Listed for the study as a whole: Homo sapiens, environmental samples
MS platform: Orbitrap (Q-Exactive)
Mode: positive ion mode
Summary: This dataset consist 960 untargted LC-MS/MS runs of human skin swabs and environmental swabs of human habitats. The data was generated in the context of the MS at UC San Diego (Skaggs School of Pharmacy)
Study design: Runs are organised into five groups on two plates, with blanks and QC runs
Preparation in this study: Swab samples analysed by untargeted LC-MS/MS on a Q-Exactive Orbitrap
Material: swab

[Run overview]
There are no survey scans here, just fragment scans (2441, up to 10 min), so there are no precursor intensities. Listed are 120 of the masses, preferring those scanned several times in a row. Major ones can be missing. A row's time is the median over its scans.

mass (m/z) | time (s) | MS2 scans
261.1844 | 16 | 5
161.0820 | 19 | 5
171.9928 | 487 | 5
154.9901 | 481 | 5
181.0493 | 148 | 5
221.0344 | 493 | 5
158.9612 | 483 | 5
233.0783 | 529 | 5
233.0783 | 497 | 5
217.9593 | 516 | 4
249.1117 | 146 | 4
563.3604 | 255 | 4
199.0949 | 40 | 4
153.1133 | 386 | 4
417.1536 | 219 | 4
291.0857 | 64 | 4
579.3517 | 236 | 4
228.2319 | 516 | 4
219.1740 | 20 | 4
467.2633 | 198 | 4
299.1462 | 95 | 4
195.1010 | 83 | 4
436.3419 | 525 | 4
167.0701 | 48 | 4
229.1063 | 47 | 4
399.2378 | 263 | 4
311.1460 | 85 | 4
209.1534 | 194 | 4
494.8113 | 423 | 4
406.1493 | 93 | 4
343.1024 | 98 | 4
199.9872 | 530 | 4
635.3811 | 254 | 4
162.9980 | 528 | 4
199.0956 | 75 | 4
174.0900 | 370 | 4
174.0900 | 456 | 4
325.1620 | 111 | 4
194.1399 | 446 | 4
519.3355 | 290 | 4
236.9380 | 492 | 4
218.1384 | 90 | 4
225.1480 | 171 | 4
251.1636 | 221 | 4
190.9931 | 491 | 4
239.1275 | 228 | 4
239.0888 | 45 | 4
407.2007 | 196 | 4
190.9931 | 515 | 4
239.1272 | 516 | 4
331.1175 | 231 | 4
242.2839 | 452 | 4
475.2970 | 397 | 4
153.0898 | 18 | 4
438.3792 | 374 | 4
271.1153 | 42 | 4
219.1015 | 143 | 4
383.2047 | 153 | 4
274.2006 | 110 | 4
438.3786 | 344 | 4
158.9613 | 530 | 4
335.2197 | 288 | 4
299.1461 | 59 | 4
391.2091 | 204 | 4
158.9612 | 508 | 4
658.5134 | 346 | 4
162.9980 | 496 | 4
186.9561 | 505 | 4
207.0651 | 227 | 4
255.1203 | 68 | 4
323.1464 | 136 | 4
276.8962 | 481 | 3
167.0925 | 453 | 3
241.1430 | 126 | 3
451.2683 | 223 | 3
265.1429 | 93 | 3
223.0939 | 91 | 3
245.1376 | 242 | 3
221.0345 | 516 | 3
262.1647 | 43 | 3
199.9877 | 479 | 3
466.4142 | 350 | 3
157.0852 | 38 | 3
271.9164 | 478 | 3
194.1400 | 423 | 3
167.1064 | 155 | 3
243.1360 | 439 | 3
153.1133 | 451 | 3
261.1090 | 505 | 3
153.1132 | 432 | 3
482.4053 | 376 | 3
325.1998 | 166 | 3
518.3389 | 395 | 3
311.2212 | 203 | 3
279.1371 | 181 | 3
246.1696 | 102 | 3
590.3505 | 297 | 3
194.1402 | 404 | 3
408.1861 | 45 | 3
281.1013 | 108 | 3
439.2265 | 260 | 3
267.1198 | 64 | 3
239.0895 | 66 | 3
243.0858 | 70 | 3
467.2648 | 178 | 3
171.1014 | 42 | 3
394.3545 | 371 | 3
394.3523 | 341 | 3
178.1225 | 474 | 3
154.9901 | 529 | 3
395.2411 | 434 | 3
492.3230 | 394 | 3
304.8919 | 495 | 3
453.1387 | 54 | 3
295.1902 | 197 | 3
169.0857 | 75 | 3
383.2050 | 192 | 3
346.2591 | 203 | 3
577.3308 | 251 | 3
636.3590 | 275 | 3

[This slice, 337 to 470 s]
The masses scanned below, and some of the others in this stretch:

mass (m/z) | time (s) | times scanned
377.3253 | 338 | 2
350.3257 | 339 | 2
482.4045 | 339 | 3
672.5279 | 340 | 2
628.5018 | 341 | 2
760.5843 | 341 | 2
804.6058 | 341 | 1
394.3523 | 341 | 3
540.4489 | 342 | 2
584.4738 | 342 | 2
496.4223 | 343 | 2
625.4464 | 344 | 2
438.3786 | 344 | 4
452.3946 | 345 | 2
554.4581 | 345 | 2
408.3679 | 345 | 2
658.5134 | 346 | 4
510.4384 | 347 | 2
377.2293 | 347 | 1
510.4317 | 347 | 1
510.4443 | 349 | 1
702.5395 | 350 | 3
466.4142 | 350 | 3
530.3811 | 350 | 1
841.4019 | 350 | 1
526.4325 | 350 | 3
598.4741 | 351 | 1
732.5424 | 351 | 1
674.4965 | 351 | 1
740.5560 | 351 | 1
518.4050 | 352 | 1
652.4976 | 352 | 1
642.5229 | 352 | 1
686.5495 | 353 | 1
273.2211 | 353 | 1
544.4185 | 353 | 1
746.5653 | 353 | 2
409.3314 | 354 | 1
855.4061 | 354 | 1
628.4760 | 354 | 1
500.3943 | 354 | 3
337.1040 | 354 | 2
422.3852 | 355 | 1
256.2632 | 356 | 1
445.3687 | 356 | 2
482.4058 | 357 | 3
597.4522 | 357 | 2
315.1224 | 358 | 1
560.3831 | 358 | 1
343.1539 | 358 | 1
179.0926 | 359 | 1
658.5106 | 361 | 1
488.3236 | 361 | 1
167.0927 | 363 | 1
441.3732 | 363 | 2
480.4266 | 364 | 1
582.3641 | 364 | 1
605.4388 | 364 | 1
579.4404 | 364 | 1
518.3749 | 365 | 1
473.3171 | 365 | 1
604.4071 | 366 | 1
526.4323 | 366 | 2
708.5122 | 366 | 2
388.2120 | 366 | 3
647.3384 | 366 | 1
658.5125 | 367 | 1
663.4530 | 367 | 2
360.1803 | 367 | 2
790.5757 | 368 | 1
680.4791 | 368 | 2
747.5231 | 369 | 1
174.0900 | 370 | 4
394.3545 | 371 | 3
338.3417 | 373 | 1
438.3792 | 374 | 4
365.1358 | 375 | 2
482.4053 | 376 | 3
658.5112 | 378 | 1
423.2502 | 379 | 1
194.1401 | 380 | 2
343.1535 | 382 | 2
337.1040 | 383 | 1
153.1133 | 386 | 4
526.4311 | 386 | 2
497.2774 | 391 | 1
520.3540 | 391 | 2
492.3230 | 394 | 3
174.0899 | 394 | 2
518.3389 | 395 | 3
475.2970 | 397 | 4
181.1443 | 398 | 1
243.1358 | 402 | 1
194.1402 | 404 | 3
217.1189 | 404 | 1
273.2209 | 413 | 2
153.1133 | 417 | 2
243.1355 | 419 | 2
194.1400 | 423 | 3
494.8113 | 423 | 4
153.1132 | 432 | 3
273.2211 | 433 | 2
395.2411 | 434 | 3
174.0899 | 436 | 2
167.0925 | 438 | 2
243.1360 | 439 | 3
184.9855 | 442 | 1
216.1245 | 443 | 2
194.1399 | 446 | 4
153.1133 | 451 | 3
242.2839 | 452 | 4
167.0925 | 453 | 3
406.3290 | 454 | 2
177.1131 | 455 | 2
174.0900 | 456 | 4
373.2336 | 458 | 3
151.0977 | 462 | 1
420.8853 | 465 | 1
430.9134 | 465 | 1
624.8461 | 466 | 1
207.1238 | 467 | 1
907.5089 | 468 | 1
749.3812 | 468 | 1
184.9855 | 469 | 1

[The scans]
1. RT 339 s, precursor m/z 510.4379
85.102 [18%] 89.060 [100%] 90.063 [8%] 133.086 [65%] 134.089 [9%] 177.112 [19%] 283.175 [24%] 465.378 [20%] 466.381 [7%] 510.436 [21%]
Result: Ion C27H60NO7+, likely [M+NH4]+ of C27H56O7; structure open. A better scan would help confirm this.
Fragment ions: 85.102: C6H13+ | 283.175: C12H27O7+ | 465.378: C25H53O7+ (C2H7N lost) | 510.436: precursor
Structure candidates for C27H56O7 [M+NH4]+, most likely first: 41% CCCCCCCCCCCCCCCOCCOCCOCCOCCOCCOCCO | 59% none of these

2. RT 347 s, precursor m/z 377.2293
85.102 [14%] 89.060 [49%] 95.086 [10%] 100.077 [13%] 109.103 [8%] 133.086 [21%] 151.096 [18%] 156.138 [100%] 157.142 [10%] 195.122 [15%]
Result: Ion formula probably C20H34NaO5+. This ion alone may not settle the call. Some main peaks are unassigned, so the spectrum may be mixed.

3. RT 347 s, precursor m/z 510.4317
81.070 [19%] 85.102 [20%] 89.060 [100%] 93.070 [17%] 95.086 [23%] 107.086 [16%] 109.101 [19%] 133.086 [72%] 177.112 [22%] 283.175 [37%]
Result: Low-mass fragments fit 109.101 C8H13+, 107.086 C8H11+, 95.086 C7H11+, 93.070 C7H9+, 89.060 C4H9O2+, 85.102 C6H13+, 81.070 C6H9+. No confident formula. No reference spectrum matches.

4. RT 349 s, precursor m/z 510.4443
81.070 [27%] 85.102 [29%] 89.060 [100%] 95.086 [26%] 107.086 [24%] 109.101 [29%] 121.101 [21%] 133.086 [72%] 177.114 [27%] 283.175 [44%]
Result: Low-mass fragments fit 109.101 C8H13+, 107.086 C8H11+, 95.086 C7H11+, 89.060 C4H9O2+, 85.102 C6H13+, 81.070 C6H9+. No confident formula. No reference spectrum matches.

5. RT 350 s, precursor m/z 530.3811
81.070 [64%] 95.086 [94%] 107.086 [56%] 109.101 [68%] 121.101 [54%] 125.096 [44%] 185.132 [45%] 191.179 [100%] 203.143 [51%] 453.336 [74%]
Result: Composition C32H52NO5+; not identified further.
Fragment ions: 81.070: C6H9+ | 95.086: C7H11+ | 107.086: C8H11+ | 109.101: C8H13+ | 185.132: C14H17+ | 191.179: C14H23+ | 203.143: C14H19O+ | 453.336: C30H45O3+ (C2H7NO2 lost)

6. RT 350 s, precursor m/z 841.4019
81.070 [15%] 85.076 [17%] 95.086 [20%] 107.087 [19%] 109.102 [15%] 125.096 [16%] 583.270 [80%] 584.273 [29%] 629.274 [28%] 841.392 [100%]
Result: Ion formula probably C46H57N4O11+.
Fragment ions: 81.070: C6H9+ | 85.076: C4H9N2+ | 95.086: C7H11+ | 109.102: C8H13+ | 583.270: C36H39O7+ | 841.392: precursor

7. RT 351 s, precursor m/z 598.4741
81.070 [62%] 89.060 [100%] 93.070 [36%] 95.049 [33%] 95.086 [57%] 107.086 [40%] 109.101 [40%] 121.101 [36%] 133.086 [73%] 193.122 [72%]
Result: Low-mass fragments fit 109.101 C8H13+, 107.086 C8H11+, 95.086 C7H11+, 95.049 C6H7O+, 93.070 C7H9+, 89.060 C4H9O2+, 81.070 C6H9+. No confident formula. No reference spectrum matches.

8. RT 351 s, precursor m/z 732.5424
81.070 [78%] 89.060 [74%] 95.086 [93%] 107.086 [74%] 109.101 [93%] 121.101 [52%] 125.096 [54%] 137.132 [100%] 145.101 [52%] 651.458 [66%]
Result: Low-mass fragments fit 145.101 C11H13+, 137.132 C10H17+, 109.101 C8H13+, 107.086 C8H11+, 95.086 C7H11+, 89.060 C4H9O2+, 81.070 C6H9+. No confident formula. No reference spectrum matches.

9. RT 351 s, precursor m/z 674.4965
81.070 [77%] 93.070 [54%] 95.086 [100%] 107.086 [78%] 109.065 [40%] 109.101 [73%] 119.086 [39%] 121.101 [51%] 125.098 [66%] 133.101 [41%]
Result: Ranked ion formulas (unconfirmed): C40H68NO7+ 0.61. The first would be C40H67NO7 as [M+H]+. Under C40H68NO7+: fragment formulas: 119.086 C9H11+, 109.101 C8H13+, 109.065 C7H9O+, 107.086 C8H11+, 95.086 C7H11+, 93.070 C7H9+, 81.070 C6H9+. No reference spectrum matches.

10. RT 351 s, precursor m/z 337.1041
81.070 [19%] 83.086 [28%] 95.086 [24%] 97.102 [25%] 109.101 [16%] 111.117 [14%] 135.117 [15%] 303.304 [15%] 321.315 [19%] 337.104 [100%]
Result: [M+Na]+ of C18H18O5, probably Diethylene glycol dibenzoate, O=C(OCCOCCOC(=O)c1ccccc1)c1ccccc1. This ion alone may not settle the call.
Fragment ions: 81.070: C6H9+ | 83.086: C6H11+ | 95.086: C7H11+ | 97.102: C7H13+ | 109.101: C8H13+ | 135.117: C10H15+ | 337.104: precursor

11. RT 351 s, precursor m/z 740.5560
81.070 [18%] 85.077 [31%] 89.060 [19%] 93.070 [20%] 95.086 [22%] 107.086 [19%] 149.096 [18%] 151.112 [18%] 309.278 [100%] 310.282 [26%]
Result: Low-mass fragments fit 151.112 C10H15O+, 107.086 C8H11+, 95.086 C7H11+, 93.070 C7H9+, 89.060 C4H9O2+, 85.077 C4H9N2+, 81.070 C6H9+. No confident formula. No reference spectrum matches.

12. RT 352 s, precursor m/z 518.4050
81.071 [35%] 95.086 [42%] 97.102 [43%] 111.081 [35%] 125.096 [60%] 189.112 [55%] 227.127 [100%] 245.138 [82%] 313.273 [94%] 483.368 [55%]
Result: Ion formula probably C28H56NO7+.
Fragment ions: 95.086: C7H11+ | 97.102: C7H13+ | 111.081: C7H11O+ | 189.112: C9H17O4+ | 227.127: C12H19O4+ | 245.138: C12H21O5+ | 313.273: C19H37O3+ | 483.368: C28H51O6+ (H2O + NH3 lost)

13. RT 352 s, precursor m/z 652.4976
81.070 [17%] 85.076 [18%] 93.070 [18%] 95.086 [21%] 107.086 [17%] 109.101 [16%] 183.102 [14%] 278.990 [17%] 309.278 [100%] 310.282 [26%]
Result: Ion formula probably C34H70NO10+. This ion alone may not settle the call.
Fragment ions: 81.070: C6H9+ | 93.070: C7H9+ | 95.086: C7H11+ | 107.086: C8H11+ | 109.101: C8H13+ | 183.102: C10H15O3+ | 309.278: C20H37O2+

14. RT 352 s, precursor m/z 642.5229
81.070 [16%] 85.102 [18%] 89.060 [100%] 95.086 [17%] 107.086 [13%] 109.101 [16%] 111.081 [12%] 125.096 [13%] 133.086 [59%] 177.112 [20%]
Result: Low-mass fragments fit 111.081 C7H11O+, 109.101 C8H13+, 107.086 C8H11+, 95.086 C7H11+, 89.060 C4H9O2+, 85.102 C6H13+, 81.070 C6H9+. No confident formula. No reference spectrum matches.

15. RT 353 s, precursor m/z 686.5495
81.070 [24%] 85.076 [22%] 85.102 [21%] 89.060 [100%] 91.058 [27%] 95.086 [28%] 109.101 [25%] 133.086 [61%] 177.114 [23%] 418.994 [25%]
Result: Low-mass fragments fit 109.101 C8H13+, 95.086 C7H11+, 89.060 C4H9O2+, 85.102 C6H13+, 85.076 C4H9N2+, 81.070 C6H9+. No confident formula. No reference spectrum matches.

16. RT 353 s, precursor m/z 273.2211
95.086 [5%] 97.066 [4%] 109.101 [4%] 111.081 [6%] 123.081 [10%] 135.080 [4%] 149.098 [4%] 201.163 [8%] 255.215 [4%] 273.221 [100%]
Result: Ion C19H29O+, likely [M+H]+ of C19H28O; structure open.

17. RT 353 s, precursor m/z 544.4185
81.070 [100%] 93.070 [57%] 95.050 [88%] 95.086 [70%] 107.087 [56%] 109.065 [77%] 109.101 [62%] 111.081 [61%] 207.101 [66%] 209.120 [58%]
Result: Composition C30H58NO7+; not identified further. A better scan would help confirm this.
Fragment ions: 81.070: C6H9+ | 93.070: C7H9+ | 95.050: C6H7O+ | 95.086: C7H11+ | 109.065: C7H9O+ | 109.101: C8H13+ | 111.081: C7H11O+ | 207.101: C12H15O3+ | 209.120: C15H15N+•

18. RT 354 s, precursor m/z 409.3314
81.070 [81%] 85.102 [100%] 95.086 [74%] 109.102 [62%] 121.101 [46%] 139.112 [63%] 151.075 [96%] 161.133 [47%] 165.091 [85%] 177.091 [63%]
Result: Ion C25H45O4+, likely [M+H]+ of C25H44O4; structure open.
Fragment ions: 81.070: C6H9+ | 85.102: C6H13+ | 95.086: C7H11+ | 109.102: C8H13+ | 139.112: C9H15O+ | 151.075: C9H11O2+ | 161.133: C12H17+ | 165.091: C10H13O2+ | 177.091: C11H13O2+

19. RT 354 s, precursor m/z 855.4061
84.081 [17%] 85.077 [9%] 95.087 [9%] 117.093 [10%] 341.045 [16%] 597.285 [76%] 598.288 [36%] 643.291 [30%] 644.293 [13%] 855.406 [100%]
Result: Low-mass fragments fit 84.081 C5H10N+. No confident formula. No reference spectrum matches.

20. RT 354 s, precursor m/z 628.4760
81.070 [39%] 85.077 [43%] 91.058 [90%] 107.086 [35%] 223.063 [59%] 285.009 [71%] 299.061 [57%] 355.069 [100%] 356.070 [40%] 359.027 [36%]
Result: Composition C35H66NO8+; not identified further. A better scan would help confirm this.

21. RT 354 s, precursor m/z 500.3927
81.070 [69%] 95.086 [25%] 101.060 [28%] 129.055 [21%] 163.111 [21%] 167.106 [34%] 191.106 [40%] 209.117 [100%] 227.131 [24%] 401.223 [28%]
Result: Ion formula probably C28H54NO6+. A better scan would help confirm this.
Fragment ions: 81.070: C6H9+ | 95.086: C7H11+ | 101.060: C5H9O2+ | 129.055: C6H9O3+ | 163.111: C11H15O+ | 167.106: C10H15O2+ | 191.106: C12H15O2+ | 209.117: C12H17O3+ | 227.131: C15H17NO+•

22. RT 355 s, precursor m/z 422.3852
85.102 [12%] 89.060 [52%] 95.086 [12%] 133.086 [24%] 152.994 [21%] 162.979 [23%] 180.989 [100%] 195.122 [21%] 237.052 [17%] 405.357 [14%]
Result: Ion formula probably C23H52NO5+. Some main peaks are unassigned, so the spectrum may be mixed.

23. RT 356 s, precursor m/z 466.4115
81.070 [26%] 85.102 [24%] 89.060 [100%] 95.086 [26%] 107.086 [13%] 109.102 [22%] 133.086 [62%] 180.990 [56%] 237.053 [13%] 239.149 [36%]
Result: Ion C25H56NO6+, likely [M+NH4]+ of C25H52O6; structure open. A better scan would help confirm this.
Fragment ions: 81.070: C6H9+ | 85.102: C6H13+ | 95.086: C7H11+ | 107.086: C8H11+ | 109.102: C8H13+ | 239.149: C10H23O6+
Structure candidates for C25H52O6 [M+NH4]+, most likely first: 25% CCCCCCCCCCCCCCCOCCOCCOCCOCCOCCO | 75% none of these

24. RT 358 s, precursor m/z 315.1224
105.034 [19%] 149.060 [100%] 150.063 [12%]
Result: Likely Diethylene glycol dibenzoate, O=C(OCCOCCOC(=O)c1ccccc1)c1ccccc1 or a close isomer (C18H18O5, [M+H]+).
Fragment ions: 105.034: C7H5O+ | 149.060: C9H9O2+
Structure candidates for C18H18O5 [M+H]+, most likely first: 42% Diethylene glycol dibenzoate, O=C(OCCOCCOC(=O)c1ccccc1)c1ccccc1 | 58% none of these

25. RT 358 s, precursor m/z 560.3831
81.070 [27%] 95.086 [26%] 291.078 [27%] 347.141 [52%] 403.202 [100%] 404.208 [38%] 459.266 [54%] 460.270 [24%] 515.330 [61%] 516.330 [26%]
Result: Low-mass fragments fit 95.086 C7H11+, 81.070 C6H9+. No confident formula. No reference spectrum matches.

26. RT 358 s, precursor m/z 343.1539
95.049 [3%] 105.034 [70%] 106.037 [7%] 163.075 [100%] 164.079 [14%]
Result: Tentatively Di(propylene glycol) dibenzoate, CC(COCC(C)OC(=O)c1ccccc1)OC(=O)c1ccccc1 (C20H22O5, [M+H]+). Class: Benzene and substituted derivatives.
Fragment ions: 105.034: C7H5O+ | 163.075: C10H11O2+
Structure candidates for C20H22O5 [M+H]+, most likely first: 61% Di(propylene glycol) dibenzoate, CC(COCC(C)OC(=O)c1ccccc1)OC(=O)c1ccccc1 | 11% 2-(2-benzoyloxypropoxy)propyl benzoate, CC(COC(=O)c1ccccc1)OCC(C)OC(=O)c1ccccc1 | 10% 3-(3-benzoyloxypropoxy)propyl benzoate, O=C(OCCCOCCCOC(=O)c1ccccc1)c1ccccc1 | 9% 2-(1-benzoyloxypropan-2-yloxy)propyl benzoate, CC(COC(=O)c1ccccc1)OC(C)COC(=O)c1ccccc1 | 9% none of these

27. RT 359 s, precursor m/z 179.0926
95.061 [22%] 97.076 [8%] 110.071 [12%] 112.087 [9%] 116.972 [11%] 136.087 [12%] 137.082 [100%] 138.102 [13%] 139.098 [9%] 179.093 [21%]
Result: Ion C8H11N4O+, likely [M+H]+ of C8H10N4O; structure open.
Fragment ions: 95.061: C5H7N2+ (C3H4N2O lost) | 97.076: C5H9N2+ (C3H2N2O lost) | 110.071: C5H8N3+ (C3H3NO lost) | 112.087: C5H10N3+ (C3HNO lost) | 136.087: C7H10N3+ (HNCO lost) | 137.082: C6H9N4+ (C2H2O lost) | 179.093: precursor

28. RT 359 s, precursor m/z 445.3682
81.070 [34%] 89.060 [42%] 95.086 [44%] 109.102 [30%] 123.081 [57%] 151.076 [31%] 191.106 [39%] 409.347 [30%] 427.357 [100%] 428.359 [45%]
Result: Ion formula probably C29H49O3+.
Fragment ions: 81.070: C6H9+ | 95.086: C7H11+ | 109.102: C8H13+ | 151.076: C9H11O2+ | 191.106: C12H15O2+ | 409.347: C29H45O+ (2 H2O lost) | 427.357: C29H47O2+ (H2O lost)

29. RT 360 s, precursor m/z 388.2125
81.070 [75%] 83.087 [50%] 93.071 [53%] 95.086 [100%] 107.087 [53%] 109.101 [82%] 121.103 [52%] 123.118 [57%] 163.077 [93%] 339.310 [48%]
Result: Ion C22H30NO5+, likely [M+NH4]+ of C22H26O5; structure open.

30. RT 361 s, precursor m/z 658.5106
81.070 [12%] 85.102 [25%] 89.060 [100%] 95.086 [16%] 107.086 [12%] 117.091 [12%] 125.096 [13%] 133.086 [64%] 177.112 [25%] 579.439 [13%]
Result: Ion formula probably C33H72NO11+.
Fragment ions: 81.070: C6H9+ | 85.102: C6H13+ | 89.060: C4H9O2+ | 95.086: C7H11+ | 107.086: C8H11+ | 117.091: C6H13O2+ | 177.112: C8H17O4+
Structure candidates for C33H68O11 [M+NH4]+, most likely first: 25% C13-Alcohol-10-ethoxylate, CCCCCCCCCCCCCOCCOCCOCCOCCOCCOCCOCCOCCOCCOCCO | 3% CC(C)CCCCCCCCCCOCCOCCOCCOCCOCCOCCOCCOCCOCCOCCO | 72% none of these

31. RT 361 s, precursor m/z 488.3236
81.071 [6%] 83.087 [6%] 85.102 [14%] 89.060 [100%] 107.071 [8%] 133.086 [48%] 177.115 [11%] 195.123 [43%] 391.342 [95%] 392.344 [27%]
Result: Likely CCCCCCCCCCCCCCOCCOCCOCCOCCOS(=O)(=O)O or a close isomer (C22H46O8S, [M+NH4]+). Class: Organic sulfuric acids and derivatives.
Fragment ions: 85.102: C6H13+ | 89.060: C4H9O2+ | 107.071: C4H11O3+ | 177.115: C11H15NO+• | 195.123: C8H19O5+ | 391.342: C22H47O5+ (H3NO3S lost)

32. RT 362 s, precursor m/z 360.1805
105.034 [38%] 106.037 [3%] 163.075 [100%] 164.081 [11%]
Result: Tentatively Di(propylene glycol) dibenzoate, CC(COCC(C)OC(=O)c1ccccc1)OC(=O)c1ccccc1 (C20H22O5, [M+NH4]+). Class: Benzene and substituted derivatives.
Fragment ions: 105.034: C7H5O+ | 163.075: C10H11O2+
Structure candidates for C20H22O5 [M+NH4]+, most likely first: 63% Di(propylene glycol) dibenzoate, CC(COCC(C)OC(=O)c1ccccc1)OC(=O)c1ccccc1 | 14% 2-(2-benzoyloxypropoxy)propyl benzoate, CC(COC(=O)c1ccccc1)OCC(C)OC(=O)c1ccccc1 | 6% 2-(1-benzoyloxypropan-2-yloxy)propyl benzoate, CC(COC(=O)c1ccccc1)OC(C)COC(=O)c1ccccc1 | 4% 3-(3-benzoyloxypropoxy)propyl benzoate, O=C(OCCCOCCCOC(=O)c1ccccc1)c1ccccc1 | 13% none of these

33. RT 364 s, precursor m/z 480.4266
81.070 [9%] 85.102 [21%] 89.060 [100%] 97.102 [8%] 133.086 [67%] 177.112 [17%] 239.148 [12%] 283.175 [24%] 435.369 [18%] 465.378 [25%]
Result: Ion C26H58NO6+, likely [M+NH4]+ of C26H54O6; structure open. A better scan would help confirm this.
Fragment ions: 81.070: C6H9+ | 85.102: C6H13+ | 97.102: C7H13+ | 239.148: C10H23O6+ | 435.369: C24H51O6+ (C2H7N lost)
Structure candidates for C26H54O6 [M+NH4]+, most likely first: 39% 2-[2-[2-[2-(2-hexadecoxyethoxy)ethoxy]ethoxy]ethoxy]ethanol, CCCCCCCCCCCCCCCCOCCOCCOCCOCCOCCO | 61% none of these

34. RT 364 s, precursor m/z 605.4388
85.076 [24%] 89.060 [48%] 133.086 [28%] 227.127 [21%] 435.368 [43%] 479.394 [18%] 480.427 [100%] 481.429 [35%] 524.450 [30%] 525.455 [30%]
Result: Low-mass fragments fit 89.060 C4H9O2+, 85.076 C4H9N2+. No confident formula. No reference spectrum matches.

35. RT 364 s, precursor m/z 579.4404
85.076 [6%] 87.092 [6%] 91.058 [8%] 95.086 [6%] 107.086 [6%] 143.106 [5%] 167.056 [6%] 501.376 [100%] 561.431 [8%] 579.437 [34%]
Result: Composition C38H59O4+; not identified further. A better scan would help confirm this.

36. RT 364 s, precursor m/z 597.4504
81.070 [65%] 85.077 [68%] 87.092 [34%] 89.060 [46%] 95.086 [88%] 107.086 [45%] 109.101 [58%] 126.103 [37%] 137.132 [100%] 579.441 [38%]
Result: Ion formula probably C38H61O5+. This ion alone may not settle the call.

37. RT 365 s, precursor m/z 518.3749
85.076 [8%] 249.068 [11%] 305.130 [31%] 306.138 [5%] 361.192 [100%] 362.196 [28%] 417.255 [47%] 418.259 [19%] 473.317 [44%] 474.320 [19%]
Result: Precursor loses C2H7N to 473.317. Low-mass fragments fit 85.076 C4H9N2+. No confident formula. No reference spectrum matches.

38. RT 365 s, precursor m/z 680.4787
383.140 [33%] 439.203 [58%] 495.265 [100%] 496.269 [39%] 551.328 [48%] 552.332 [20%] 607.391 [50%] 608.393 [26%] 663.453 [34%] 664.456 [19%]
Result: [M+NH4]+ of C42H63O4P, probably Tris(2,4-di-tert-butylphenyl)phosphate, CC(C)(C)c1ccc(OP(=O)(Oc2ccc(C(C)(C)C)cc2C(C)(C)C)Oc2ccc(C(C)(C)C)cc2C(C)(C)C)c(C(C)(C)C)c1. Class: Organic phosphoric acids and derivatives.
Fragment ions: 383.140: C22H24O4P+ | 439.203: C26H32O4P+ | 495.265: C30H40O4P+ | 551.328: C34H48O4P+ | 607.391: C38H56O4P+ (C4H11N lost) | 663.453: C42H64O4P+ (NH3 lost)
Structure candidates for C42H63O4P [M+NH4]+, most likely first: 84% Tris(2,4-di-tert-butylphenyl)phosphate, CC(C)(C)c1ccc(OP(=O)(Oc2ccc(C(C)(C)C)cc2C(C)(C)C)Oc2ccc(C(C)(C)C)cc2C(C)(C)C)c(C(C)(C)C)c1 | 16% none of these

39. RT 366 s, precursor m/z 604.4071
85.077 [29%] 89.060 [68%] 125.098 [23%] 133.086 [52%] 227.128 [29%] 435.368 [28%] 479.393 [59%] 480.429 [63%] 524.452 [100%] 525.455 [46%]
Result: Ion formula probably C28H62NO10S+. The call may need more than this one scan.

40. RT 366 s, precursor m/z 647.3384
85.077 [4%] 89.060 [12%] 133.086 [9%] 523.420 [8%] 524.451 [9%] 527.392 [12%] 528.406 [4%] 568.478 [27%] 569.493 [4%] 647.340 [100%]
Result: Low-mass fragments fit 89.060 C4H9O2+. No confident formula. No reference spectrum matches.

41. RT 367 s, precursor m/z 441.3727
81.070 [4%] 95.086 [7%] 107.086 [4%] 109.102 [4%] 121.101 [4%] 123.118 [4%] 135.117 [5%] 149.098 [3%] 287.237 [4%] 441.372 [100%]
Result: Likely 11-oxo-alpha-amyrin, CC1CCC2(C)CCC3(C)C(=CC(=O)C4C5(C)CCC(O)C(C)(C)C5CCC43C)C2C1C or a close isomer (C30H48O2, [M+H]+).

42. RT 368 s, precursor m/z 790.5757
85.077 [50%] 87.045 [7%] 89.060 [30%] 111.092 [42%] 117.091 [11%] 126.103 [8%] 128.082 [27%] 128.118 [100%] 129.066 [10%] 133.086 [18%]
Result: Low-mass fragments fit 129.066 C5H9N2O2+, 117.091 C6H13O2+, 111.092 C6H11N2+, 89.060 C4H9O2+, 85.077 C4H9N2+. No confident formula. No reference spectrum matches.

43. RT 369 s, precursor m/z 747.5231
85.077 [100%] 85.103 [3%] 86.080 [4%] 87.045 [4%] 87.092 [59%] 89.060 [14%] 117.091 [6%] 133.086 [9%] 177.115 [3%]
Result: Ion formula probably C38H76NaO12+. This ion alone may not settle the call. Some main peaks are unassigned, so the spectrum may be mixed.

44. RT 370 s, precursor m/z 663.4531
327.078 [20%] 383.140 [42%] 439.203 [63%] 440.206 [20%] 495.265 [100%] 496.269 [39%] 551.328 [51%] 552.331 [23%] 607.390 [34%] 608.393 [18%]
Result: Comes out with scan 38, and the two masses fit one molecule, C42H63O4P, as [M+NH4]+ there and [M+H]+ here. [M+H]+ of Tris(2,4-di-tert-butylphenyl)phosphate (C42H63O4P); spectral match. CC(C)(C)c1ccc(OP(=O)(Oc2ccc(C(C)(C)C)cc2C(C)(C)C)Oc2ccc(C(C)(C)C)cc2C(C)(C)C)c(C(C)(C)C)c1. Class: Organic phosphoric acids and derivatives.
Fragment ions: 327.078: C18H16O4P+ | 383.140: C22H24O4P+ | 439.203: C26H32O4P+ | 495.265: C30H40O4P+ | 551.328: C34H48O4P+ | 607.390: C38H56O4P+ (C4H8 lost)

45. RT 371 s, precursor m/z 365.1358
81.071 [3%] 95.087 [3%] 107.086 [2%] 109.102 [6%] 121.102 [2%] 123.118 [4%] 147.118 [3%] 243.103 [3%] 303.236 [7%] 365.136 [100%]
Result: Ion formula probably C20H22NaO5+.

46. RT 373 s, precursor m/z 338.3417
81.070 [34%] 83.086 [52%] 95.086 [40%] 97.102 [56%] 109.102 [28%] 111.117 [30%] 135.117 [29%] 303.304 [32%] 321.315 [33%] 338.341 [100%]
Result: Ion C22H44NO+, likely [M+H]+ of C22H43NO; structure open. Class: Fatty Acyls.
Fragment ions: 81.070: C6H9+ | 83.086: C6H11+ | 95.086: C7H11+ | 97.102: C7H13+ | 109.102: C8H13+ | 111.117: C8H15+ | 135.117: C10H15+ | 303.304: C22H39+ (H2O + NH3 lost) | 321.315: C22H41O+ (NH3 lost) | 338.341: precursor

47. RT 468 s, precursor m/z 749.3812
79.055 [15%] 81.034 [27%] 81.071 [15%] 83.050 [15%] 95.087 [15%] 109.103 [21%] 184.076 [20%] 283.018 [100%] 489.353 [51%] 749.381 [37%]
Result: A weak lead: PI O-25:2;O2, C34H63O14P, [M+Na]+.
Fragment ions: 81.034: C5H5O+ | 283.018: C6H13NaO9P+ | 489.353: C28H50NaO5+ | 749.381: precursor

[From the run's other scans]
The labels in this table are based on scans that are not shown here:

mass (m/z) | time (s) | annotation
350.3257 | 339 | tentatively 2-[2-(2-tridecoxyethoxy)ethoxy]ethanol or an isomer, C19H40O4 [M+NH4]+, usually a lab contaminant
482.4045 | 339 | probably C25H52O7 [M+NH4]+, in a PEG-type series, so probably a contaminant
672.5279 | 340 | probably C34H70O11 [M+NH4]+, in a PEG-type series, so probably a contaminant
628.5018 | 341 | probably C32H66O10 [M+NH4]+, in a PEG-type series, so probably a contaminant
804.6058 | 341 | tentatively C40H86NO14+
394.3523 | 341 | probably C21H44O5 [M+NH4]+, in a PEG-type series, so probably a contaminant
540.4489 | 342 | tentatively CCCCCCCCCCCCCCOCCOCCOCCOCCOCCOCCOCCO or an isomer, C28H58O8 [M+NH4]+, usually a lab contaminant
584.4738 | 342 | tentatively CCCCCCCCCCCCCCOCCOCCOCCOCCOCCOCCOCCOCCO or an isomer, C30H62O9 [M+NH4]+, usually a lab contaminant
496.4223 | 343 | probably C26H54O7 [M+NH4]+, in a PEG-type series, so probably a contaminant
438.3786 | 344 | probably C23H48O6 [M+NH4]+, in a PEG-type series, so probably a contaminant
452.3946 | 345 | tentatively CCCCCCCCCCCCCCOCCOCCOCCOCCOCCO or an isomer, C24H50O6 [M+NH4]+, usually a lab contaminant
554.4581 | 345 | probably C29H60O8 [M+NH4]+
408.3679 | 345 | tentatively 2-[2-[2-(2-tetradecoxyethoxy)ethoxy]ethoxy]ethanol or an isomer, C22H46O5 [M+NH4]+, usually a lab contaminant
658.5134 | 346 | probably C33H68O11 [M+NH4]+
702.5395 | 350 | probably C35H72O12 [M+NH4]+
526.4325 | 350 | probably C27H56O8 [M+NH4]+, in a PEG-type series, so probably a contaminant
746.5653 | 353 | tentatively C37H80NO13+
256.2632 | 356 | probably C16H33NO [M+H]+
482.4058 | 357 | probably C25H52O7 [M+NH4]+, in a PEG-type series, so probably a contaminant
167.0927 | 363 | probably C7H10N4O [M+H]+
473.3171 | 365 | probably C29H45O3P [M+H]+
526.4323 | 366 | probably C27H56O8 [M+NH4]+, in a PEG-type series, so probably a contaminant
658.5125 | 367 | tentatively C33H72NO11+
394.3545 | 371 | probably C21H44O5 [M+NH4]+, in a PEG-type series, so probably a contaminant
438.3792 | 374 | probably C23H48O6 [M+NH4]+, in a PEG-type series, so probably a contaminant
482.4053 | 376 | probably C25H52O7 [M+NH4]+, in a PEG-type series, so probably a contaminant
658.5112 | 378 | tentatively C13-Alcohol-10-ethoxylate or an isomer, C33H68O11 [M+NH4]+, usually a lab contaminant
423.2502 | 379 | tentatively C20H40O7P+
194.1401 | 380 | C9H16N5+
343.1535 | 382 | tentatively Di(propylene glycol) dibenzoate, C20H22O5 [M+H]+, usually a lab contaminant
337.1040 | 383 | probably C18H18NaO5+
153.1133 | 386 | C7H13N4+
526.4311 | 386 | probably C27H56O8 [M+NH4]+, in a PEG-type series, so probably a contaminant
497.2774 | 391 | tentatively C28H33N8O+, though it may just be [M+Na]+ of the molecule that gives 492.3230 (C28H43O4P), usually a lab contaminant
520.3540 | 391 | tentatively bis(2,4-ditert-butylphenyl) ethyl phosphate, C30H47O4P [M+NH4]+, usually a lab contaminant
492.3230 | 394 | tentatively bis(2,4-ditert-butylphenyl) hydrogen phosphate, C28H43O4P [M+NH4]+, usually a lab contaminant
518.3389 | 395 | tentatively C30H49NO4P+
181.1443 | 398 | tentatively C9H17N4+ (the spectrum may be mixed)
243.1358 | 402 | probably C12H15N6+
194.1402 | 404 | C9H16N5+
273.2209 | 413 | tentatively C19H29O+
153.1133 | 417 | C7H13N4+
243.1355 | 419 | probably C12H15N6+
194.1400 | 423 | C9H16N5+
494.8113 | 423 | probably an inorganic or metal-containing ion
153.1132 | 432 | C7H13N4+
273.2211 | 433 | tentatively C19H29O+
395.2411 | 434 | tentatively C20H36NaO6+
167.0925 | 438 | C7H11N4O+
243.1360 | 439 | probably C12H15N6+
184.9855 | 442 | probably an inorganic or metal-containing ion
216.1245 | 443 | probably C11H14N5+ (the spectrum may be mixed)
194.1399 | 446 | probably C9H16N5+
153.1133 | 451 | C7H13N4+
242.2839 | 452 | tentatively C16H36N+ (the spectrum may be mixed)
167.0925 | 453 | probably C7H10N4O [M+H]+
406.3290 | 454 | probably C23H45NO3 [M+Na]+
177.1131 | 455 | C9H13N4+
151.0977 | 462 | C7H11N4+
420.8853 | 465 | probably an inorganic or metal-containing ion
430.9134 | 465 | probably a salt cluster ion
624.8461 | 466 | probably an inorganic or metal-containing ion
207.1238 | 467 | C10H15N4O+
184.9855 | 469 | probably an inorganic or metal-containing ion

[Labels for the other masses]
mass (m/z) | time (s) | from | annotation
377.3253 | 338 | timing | probably [M+H]+ of the molecule that gives 394.3523 (C21H44O5), in a PEG-type series, so probably a contaminant
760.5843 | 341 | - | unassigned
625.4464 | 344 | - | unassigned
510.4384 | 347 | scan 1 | probably C27H56O7 [M+NH4]+
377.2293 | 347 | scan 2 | tentatively C20H34NaO5+ (the spectrum may be mixed)
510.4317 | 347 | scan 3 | unassigned
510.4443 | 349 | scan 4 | unassigned
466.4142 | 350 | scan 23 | probably C25H52O6 [M+NH4]+
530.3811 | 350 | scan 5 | C32H52NO5+
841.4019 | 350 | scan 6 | tentatively C46H57N4O11+
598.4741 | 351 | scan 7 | unassigned
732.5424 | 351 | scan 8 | unassigned
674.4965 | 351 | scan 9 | unassigned
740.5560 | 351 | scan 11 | unassigned
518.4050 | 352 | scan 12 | tentatively C28H56NO7+
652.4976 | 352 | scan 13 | tentatively C34H70NO10+
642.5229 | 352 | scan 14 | unassigned
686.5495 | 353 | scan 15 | unassigned
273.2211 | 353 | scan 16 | probably C19H28O [M+H]+
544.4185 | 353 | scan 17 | probably C30H58NO7+
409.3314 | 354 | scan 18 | probably C25H44O4 [M+H]+
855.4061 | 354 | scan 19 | unassigned
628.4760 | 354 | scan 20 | probably C35H66NO8+
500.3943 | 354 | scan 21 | tentatively C28H54NO6+
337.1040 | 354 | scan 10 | likely Diethylene glycol dibenzoate, C18H18O5 [M+Na]+, usually a lab contaminant
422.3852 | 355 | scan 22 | tentatively C23H52NO5+ (the spectrum may be mixed)
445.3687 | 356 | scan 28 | tentatively C29H49O3+
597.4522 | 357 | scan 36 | tentatively C38H61O5+
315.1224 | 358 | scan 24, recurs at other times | likely Diethylene glycol dibenzoate or an isomer, C18H18O5 [M+H]+, usually a lab contaminant (perhaps background, or a peak's tail)
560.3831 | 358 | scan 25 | unassigned
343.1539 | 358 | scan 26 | tentatively Di(propylene glycol) dibenzoate, C20H22O5 [M+H]+, usually a lab contaminant
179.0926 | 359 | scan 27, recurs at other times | probably C8H10N4O [M+H]+ (perhaps background, or a peak's tail)
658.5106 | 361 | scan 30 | tentatively C33H72NO11+
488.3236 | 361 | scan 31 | likely CCCCCCCCCCCCCCOCCOCCOCCOCCOS(=O)(=O)O or an isomer, C22H46O8S [M+NH4]+, usually a lab contaminant
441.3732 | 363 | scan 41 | likely 11-oxo-alpha-amyrin or an isomer, C30H48O2 [M+H]+
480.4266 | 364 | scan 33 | probably C26H54O6 [M+NH4]+
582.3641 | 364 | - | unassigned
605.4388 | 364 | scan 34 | unassigned
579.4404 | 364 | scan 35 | probably C38H59O4+
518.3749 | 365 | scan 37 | unassigned
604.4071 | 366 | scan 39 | tentatively C28H62NO10S+
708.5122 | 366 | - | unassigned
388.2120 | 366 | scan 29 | probably C22H26O5 [M+NH4]+
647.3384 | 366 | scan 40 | unassigned
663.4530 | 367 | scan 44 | putatively Tris(2,4-di-tert-butylphenyl)phosphate, C42H63O4P [M+H]+, usually a lab contaminant
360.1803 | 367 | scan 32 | tentatively Di(propylene glycol) dibenzoate, C20H22O5 [M+NH4]+, usually a lab contaminant
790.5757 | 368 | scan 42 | unassigned
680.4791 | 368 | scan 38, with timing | probably [M+NH4]+ of the molecule that gives 663.4530 (putatively Tris(2,4-di-tert-butylphenyl)phosphate), usually a lab contaminant
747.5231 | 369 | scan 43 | tentatively C38H76NaO12+ (the spectrum may be mixed)
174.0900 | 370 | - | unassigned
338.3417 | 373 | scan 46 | probably C22H43NO [M+H]+
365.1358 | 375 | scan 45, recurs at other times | tentatively C20H22NaO5+ (perhaps background, or a peak's tail)
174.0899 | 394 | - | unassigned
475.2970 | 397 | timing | probably [M+H]+ of the molecule that gives 492.3230 (C28H43O4P), usually a lab contaminant
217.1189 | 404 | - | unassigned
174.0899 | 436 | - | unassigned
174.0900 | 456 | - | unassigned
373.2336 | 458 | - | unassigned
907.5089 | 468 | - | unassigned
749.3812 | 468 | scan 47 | tentatively PI O-25:2;O2, C34H63O14P [M+Na]+

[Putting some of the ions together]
- At 341 s, 2 masses probably come from one molecule, C21H44O5, in a PEG-type series, so probably a contaminant: 394.3523 [M+NH4]+ and 377.3253 [M+H]+.
- At 367 s, 2 masses probably come from one molecule, putatively Tris(2,4-di-tert-butylphenyl)phosphate (C42H63O4P), usually a lab contaminant: 663.4530 [M+H]+ and 680.4791 [M+NH4]+.
- At 394 s, 2 masses probably come from one molecule, tentatively bis(2,4-ditert-butylphenyl) hydrogen phosphate (C28H43O4P), usually a lab contaminant: 492.3230 [M+NH4]+ and 475.2970 [M+H]+.